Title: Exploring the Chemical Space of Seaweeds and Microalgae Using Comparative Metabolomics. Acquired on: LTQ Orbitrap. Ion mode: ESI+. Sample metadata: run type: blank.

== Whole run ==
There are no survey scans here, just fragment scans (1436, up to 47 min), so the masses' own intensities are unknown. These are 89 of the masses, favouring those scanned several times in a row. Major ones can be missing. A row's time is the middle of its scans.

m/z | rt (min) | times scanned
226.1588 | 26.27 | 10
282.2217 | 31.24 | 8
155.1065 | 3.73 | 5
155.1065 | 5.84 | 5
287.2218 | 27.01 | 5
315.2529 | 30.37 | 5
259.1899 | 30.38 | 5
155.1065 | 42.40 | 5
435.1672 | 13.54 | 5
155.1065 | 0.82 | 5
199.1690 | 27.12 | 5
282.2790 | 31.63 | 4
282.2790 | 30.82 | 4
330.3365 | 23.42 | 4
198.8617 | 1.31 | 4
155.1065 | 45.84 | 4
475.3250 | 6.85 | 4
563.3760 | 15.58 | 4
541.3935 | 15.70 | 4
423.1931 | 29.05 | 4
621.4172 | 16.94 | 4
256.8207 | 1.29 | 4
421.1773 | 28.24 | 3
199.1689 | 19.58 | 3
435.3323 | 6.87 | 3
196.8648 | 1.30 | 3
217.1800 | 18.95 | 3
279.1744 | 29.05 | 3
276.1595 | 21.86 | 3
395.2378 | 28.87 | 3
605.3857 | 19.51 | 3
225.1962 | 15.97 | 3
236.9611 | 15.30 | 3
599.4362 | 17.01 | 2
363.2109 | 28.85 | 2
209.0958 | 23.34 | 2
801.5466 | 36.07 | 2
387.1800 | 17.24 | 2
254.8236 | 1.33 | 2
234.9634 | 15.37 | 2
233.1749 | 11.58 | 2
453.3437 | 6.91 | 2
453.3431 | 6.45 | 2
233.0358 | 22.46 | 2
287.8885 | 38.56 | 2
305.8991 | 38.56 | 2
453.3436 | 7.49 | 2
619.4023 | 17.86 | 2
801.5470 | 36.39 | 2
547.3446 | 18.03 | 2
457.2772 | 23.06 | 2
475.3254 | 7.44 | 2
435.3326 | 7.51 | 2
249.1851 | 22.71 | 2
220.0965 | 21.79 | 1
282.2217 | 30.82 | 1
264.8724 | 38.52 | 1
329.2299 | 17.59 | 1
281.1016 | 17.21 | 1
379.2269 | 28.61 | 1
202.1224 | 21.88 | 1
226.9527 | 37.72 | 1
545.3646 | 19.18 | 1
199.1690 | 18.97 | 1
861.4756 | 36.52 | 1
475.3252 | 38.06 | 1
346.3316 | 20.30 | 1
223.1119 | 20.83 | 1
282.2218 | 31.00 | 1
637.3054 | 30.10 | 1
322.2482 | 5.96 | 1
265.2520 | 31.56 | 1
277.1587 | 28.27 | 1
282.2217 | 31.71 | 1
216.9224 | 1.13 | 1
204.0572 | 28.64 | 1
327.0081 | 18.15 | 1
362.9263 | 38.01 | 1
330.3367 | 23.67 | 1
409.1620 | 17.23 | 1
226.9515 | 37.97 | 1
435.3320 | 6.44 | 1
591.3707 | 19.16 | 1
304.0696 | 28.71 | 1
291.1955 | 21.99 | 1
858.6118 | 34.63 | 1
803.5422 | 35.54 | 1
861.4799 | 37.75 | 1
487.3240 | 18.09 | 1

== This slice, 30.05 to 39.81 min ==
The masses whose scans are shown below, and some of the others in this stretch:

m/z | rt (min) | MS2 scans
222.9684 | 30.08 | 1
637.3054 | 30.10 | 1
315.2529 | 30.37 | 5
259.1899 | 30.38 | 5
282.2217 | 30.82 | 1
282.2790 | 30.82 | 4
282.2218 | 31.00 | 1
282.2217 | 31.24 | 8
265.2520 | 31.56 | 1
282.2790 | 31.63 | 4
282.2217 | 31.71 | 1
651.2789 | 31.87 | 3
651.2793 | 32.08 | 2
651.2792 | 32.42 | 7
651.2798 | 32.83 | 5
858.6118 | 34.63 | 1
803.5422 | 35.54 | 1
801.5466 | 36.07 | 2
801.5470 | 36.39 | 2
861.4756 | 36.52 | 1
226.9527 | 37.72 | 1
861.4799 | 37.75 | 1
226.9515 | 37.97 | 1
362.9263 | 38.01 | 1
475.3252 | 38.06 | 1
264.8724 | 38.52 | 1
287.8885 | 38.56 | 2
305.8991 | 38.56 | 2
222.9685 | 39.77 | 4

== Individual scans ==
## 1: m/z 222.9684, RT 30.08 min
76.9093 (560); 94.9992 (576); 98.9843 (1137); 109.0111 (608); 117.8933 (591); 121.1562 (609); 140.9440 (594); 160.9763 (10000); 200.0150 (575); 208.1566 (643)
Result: Tentatively Bis(2-chloroethyl) phosphate, O=P(O)(OCCCl)OCCCl (C4H9Cl2O4P, [M+H]+). (p = 0.66). Class: Organic phosphoric acids and derivatives. A better scan would help confirm this.
Ranked candidates for C4H9Cl2O4P [M+H]+: Bis(2-chloroethyl) phosphate, O=P(O)(OCCCl)OCCCl: 0.66 | something else: 0.34

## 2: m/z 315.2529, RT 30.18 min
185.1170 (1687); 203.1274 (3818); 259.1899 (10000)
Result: [M+H]+ of C18H34O4, probably Dibutyl sebacate, CCCCOC(=O)CCCCCCCCC(=O)OCCCC. (p = 0.87). Class: Fatty Acyls.
Assigned peaks: 185.1170 C10H17O3+ | 203.1274 C10H19O4+ | 259.1899 C14H27O4+ (*OC(=O)CCCCCCCCC(=O)OCCCC)
Ranked candidates for C18H34O4 [M+H]+: Dibutyl sebacate, CCCCOC(=O)CCCCCCCCC(=O)OCCCC: 0.87 | something else: 0.13

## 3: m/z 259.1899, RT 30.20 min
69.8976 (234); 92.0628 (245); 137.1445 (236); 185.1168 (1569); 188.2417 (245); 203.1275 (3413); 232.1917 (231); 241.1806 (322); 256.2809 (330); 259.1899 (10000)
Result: C14H27O4+; most likely C14H26O4 as [M+H]+. No structure assigned. A better scan would help confirm this. (p = 0.79).
Assigned peaks: 185.1168 C10H17O3+ loss of C4H10O | 203.1275 C10H19O4+ loss of C4H8 | 241.1806 C14H25O3+ loss of H2O | 259.1899 C14H27O4+ (precursor)
Ranked candidates for C14H26O4 [M+H]+: dibutyladipate, CCCCOC(=O)CCCCC(=O)OCCCC: 0.08 | Diisobutyl adipate, CC(C)COC(=O)CCCCC(=O)OCC(C)C: 0.04 | 10-butoxy-10-oxodecanoic acid, CCCCOC(=O)CCCCCCCCC(=O)O (in silico): 0.03 | something else: 0.85

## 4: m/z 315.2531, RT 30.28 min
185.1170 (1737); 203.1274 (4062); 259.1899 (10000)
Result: [M+H]+ of C18H34O4, probably Dibutyl sebacate, CCCCOC(=O)CCCCCCCCC(=O)OCCCC. (p = 0.87). Class: Fatty Acyls.
Assigned peaks: 185.1170 C10H17O3+ | 203.1274 C10H19O4+ | 259.1899 C14H27O4+ (*OC(=O)CCCCCCCCC(=O)OCCCC)
Ranked candidates for C18H34O4 [M+H]+: Dibutyl sebacate, CCCCOC(=O)CCCCCCCCC(=O)OCCCC: 0.87 | something else: 0.13

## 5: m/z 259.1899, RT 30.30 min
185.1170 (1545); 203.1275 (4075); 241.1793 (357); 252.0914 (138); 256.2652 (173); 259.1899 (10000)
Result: C14H27O4+; most likely C14H26O4 as [M+H]+. No structure assigned. A better scan would help confirm this. (p = 0.75).
Assigned peaks: 185.1170 C10H17O3+ loss of C4H10O | 203.1275 C10H19O4+ loss of C4H8 | 241.1793 C14H25O3+ loss of H2O | 259.1899 C14H27O4+ (precursor)
Ranked candidates for C14H26O4 [M+H]+: dibutyladipate, CCCCOC(=O)CCCCC(=O)OCCCC: 0.07 | Diisobutyl adipate, CC(C)COC(=O)CCCCC(=O)OCC(C)C: 0.03 | 10-butoxy-10-oxodecanoic acid, CCCCOC(=O)CCCCCCCCC(=O)O (in silico): 0.03 | something else: 0.87

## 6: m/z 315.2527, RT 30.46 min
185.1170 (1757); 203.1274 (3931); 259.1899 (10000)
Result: [M+H]+ of C18H34O4, probably Dibutyl sebacate, CCCCOC(=O)CCCCCCCCC(=O)OCCCC. (p = 0.87). Class: Fatty Acyls.
Assigned peaks: 185.1170 C10H17O3+ | 203.1274 C10H19O4+ | 259.1899 C14H27O4+ (*OC(=O)CCCCCCCCC(=O)OCCCC)
Ranked candidates for C18H34O4 [M+H]+: Dibutyl sebacate, CCCCOC(=O)CCCCCCCCC(=O)OCCCC: 0.87 | something else: 0.13

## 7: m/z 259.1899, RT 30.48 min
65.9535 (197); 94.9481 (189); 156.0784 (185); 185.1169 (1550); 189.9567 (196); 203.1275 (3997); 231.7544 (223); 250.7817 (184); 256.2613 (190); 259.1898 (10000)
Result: C14H27O4+; most likely C14H26O4 as [M+H]+. No structure assigned. A better scan would help confirm this. (p = 0.74).
Assigned peaks: 185.1169 C10H17O3+ loss of C4H10O | 203.1275 C10H19O4+ loss of C4H8 | 259.1898 C14H27O4+ (precursor)
Ranked candidates for C14H26O4 [M+H]+: dibutyladipate, CCCCOC(=O)CCCCC(=O)OCCCC: 0.07 | Diisobutyl adipate, CC(C)COC(=O)CCCCC(=O)OCC(C)C: 0.03 | 10-butoxy-10-oxodecanoic acid, CCCCOC(=O)CCCCCCCCC(=O)O (in silico): 0.03 | something else: 0.87

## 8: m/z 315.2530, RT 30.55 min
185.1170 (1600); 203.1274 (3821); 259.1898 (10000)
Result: [M+H]+ of C18H34O4, probably Dibutyl sebacate, CCCCOC(=O)CCCCCCCCC(=O)OCCCC. (p = 0.87). Class: Fatty Acyls.
Assigned peaks: 185.1170 C10H17O3+ | 203.1274 C10H19O4+ | 259.1898 C14H27O4+ (*OC(=O)CCCCCCCCC(=O)OCCCC)
Ranked candidates for C18H34O4 [M+H]+: Dibutyl sebacate, CCCCOC(=O)CCCCCCCCC(=O)OCCCC: 0.87 | something else: 0.13

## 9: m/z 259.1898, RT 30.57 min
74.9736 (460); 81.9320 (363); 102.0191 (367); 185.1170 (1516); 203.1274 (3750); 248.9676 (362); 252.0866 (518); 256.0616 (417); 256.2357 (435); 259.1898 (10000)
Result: Best ion formula, uncertain: C14H27O4+. A better scan would help confirm this. (p = 0.77).
Assigned peaks: 185.1170 C10H17O3+ loss of C4H10O | 203.1274 C10H19O4+ loss of C4H8 | 259.1898 C14H27O4+ (precursor)

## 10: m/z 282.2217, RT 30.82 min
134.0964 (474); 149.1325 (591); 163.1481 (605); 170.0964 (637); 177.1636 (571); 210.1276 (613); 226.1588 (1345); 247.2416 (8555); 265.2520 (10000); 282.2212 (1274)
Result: C20H28N+; most likely C20H27N as [M+H]+. No structure assigned. Much of the strong signal is not assigned to this ion.

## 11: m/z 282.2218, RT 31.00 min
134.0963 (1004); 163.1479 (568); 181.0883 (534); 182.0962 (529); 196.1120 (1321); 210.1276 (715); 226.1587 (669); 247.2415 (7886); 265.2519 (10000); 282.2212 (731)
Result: C20H28N+; most likely C20H27N as [M+H]+. No structure assigned. Much of the strong signal is not assigned to this ion.

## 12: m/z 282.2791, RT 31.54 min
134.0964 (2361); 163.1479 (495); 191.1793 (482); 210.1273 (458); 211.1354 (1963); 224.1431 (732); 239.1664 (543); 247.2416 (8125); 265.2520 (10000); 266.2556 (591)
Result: Ion formula C18H36NO+; adduct and structure open. A better scan would help confirm this. (p = 0.95).
Assigned peaks: 247.2416 C18H31+ loss of H2O + NH3 | 265.2520 C18H33O+ loss of NH3

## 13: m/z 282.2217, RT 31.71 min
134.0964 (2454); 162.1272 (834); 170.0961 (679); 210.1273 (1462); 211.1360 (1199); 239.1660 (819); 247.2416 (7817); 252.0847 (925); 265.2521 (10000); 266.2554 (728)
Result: Best ion formula, uncertain: C20H28N+. A better scan would help confirm this. Much of the strong signal is not assigned to this ion.

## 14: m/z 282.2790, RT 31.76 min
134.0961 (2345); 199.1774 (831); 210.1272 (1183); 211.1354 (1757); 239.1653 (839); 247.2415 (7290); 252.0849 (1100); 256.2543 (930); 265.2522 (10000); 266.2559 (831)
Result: Ion formula C18H36NO+; adduct and structure open. A better scan would help confirm this. (p = 0.95).
Assigned peaks: 247.2415 C18H31+ loss of H2O + NH3 | 265.2522 C18H33O+ loss of NH3

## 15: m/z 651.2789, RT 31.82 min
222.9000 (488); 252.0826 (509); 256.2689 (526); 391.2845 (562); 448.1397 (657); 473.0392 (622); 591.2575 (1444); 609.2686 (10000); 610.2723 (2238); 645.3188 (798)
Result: Losses from the precursor: C2H2O to 609.2686, C2H4O2 to 591.2575.

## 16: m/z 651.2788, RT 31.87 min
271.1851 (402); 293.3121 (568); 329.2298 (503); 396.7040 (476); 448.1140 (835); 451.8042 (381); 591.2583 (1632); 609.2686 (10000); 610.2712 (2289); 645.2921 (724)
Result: Losses from the precursor: C2H2O to 609.2686, C2H4O2 to 591.2583.

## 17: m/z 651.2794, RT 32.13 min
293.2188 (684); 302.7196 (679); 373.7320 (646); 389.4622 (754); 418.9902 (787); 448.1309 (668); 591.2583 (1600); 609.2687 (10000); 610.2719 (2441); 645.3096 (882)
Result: Losses from the precursor: C2H2O to 609.2687, C2H4O2 to 591.2583.

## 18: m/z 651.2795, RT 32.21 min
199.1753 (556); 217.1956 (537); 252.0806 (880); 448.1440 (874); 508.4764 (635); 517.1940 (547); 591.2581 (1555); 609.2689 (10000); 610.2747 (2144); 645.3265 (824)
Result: Losses from the precursor: C2H2O to 609.2689, C2H4O2 to 591.2581.

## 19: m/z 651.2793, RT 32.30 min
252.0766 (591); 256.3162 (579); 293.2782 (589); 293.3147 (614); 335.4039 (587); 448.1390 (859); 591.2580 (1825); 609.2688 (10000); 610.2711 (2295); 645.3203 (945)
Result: Losses from the precursor: C2H2O to 609.2688, C2H4O2 to 591.2580.

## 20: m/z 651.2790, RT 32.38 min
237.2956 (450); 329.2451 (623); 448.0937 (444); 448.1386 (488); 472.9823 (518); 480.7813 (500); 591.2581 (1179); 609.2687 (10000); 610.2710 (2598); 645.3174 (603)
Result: Best ion formula, uncertain: C35H40N4NaO7+. (p = 0.56).
Assigned peaks: 448.1386 C25H22NO7+ | 591.2581 C33H36N4NaO5+ loss of C2H4O2 | 609.2687 C33H38N4NaO6+ loss of C2H2O

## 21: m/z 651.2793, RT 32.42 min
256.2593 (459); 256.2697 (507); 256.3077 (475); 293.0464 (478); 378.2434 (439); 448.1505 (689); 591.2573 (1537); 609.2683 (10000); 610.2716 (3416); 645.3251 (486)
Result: Losses from the precursor: C2H2O to 609.2683, C2H4O2 to 591.2573.

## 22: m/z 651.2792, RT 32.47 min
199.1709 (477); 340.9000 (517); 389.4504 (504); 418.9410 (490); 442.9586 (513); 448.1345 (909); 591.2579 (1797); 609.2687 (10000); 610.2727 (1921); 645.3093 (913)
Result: Losses from the precursor: C2H2O to 609.2687, C2H4O2 to 591.2579.

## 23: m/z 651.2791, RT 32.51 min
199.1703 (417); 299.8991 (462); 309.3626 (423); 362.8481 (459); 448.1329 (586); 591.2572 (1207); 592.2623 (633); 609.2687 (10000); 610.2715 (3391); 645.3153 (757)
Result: Losses from the precursor: C2H2O to 609.2687, C2H4O2 to 591.2572.

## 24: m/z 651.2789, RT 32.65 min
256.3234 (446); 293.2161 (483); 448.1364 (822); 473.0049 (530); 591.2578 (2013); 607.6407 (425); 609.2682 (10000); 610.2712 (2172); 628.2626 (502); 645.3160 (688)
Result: Losses from the precursor: C2H2O to 609.2682, C2H4O2 to 591.2578.

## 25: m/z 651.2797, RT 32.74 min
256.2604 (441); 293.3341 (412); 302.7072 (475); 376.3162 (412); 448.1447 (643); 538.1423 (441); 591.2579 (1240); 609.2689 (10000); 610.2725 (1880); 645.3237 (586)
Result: Losses from the precursor: C2H2O to 609.2689, C2H4O2 to 591.2579.

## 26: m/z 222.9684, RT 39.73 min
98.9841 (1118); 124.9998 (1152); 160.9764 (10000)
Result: Best ion formula, uncertain: C4H10Cl2O4P+. (p = 0.71) Class: Organic phosphoric acids and derivatives. May be an in-source fragment.

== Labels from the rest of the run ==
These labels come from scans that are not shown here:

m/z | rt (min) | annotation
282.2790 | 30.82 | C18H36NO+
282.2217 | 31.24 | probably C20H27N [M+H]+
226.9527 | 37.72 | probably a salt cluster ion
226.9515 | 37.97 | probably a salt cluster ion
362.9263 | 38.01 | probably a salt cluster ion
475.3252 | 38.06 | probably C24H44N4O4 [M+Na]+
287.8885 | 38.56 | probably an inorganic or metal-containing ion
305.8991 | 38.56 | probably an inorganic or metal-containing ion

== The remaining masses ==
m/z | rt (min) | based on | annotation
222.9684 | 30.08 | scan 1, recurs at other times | tentatively Bis(2-chloroethyl) phosphate, C4H9Cl2O4P [M+H]+, usually a lab contaminant (perhaps background, or a peak's tail)
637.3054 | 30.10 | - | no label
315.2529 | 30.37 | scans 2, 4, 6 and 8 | likely Dibutyl sebacate, C18H34O4 [M+H]+, usually a lab contaminant
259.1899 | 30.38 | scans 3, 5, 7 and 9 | probably C14H26O4 [M+H]+
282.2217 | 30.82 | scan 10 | probably C20H27N [M+H]+ (the spectrum may be mixed)
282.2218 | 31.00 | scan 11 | probably C20H27N [M+H]+ (the spectrum may be mixed)
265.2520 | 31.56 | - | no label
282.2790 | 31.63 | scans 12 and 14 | probably C18H36NO+
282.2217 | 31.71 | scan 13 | tentatively C20H28N+ (the spectrum may be mixed)
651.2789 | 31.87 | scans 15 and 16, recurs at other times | no label (perhaps background, or a peak's tail)
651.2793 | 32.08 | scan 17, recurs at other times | no label (perhaps background, or a peak's tail)
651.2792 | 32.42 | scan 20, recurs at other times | tentatively C35H40N4NaO7+ (perhaps background, or a peak's tail)
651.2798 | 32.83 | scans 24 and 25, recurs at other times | no label (perhaps background, or a peak's tail)
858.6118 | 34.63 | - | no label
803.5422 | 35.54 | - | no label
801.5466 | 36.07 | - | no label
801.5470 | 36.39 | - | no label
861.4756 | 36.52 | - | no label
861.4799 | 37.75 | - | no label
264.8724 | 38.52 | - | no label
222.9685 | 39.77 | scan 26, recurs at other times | tentatively C4H10Cl2O4P+ (perhaps background, or a peak's tail)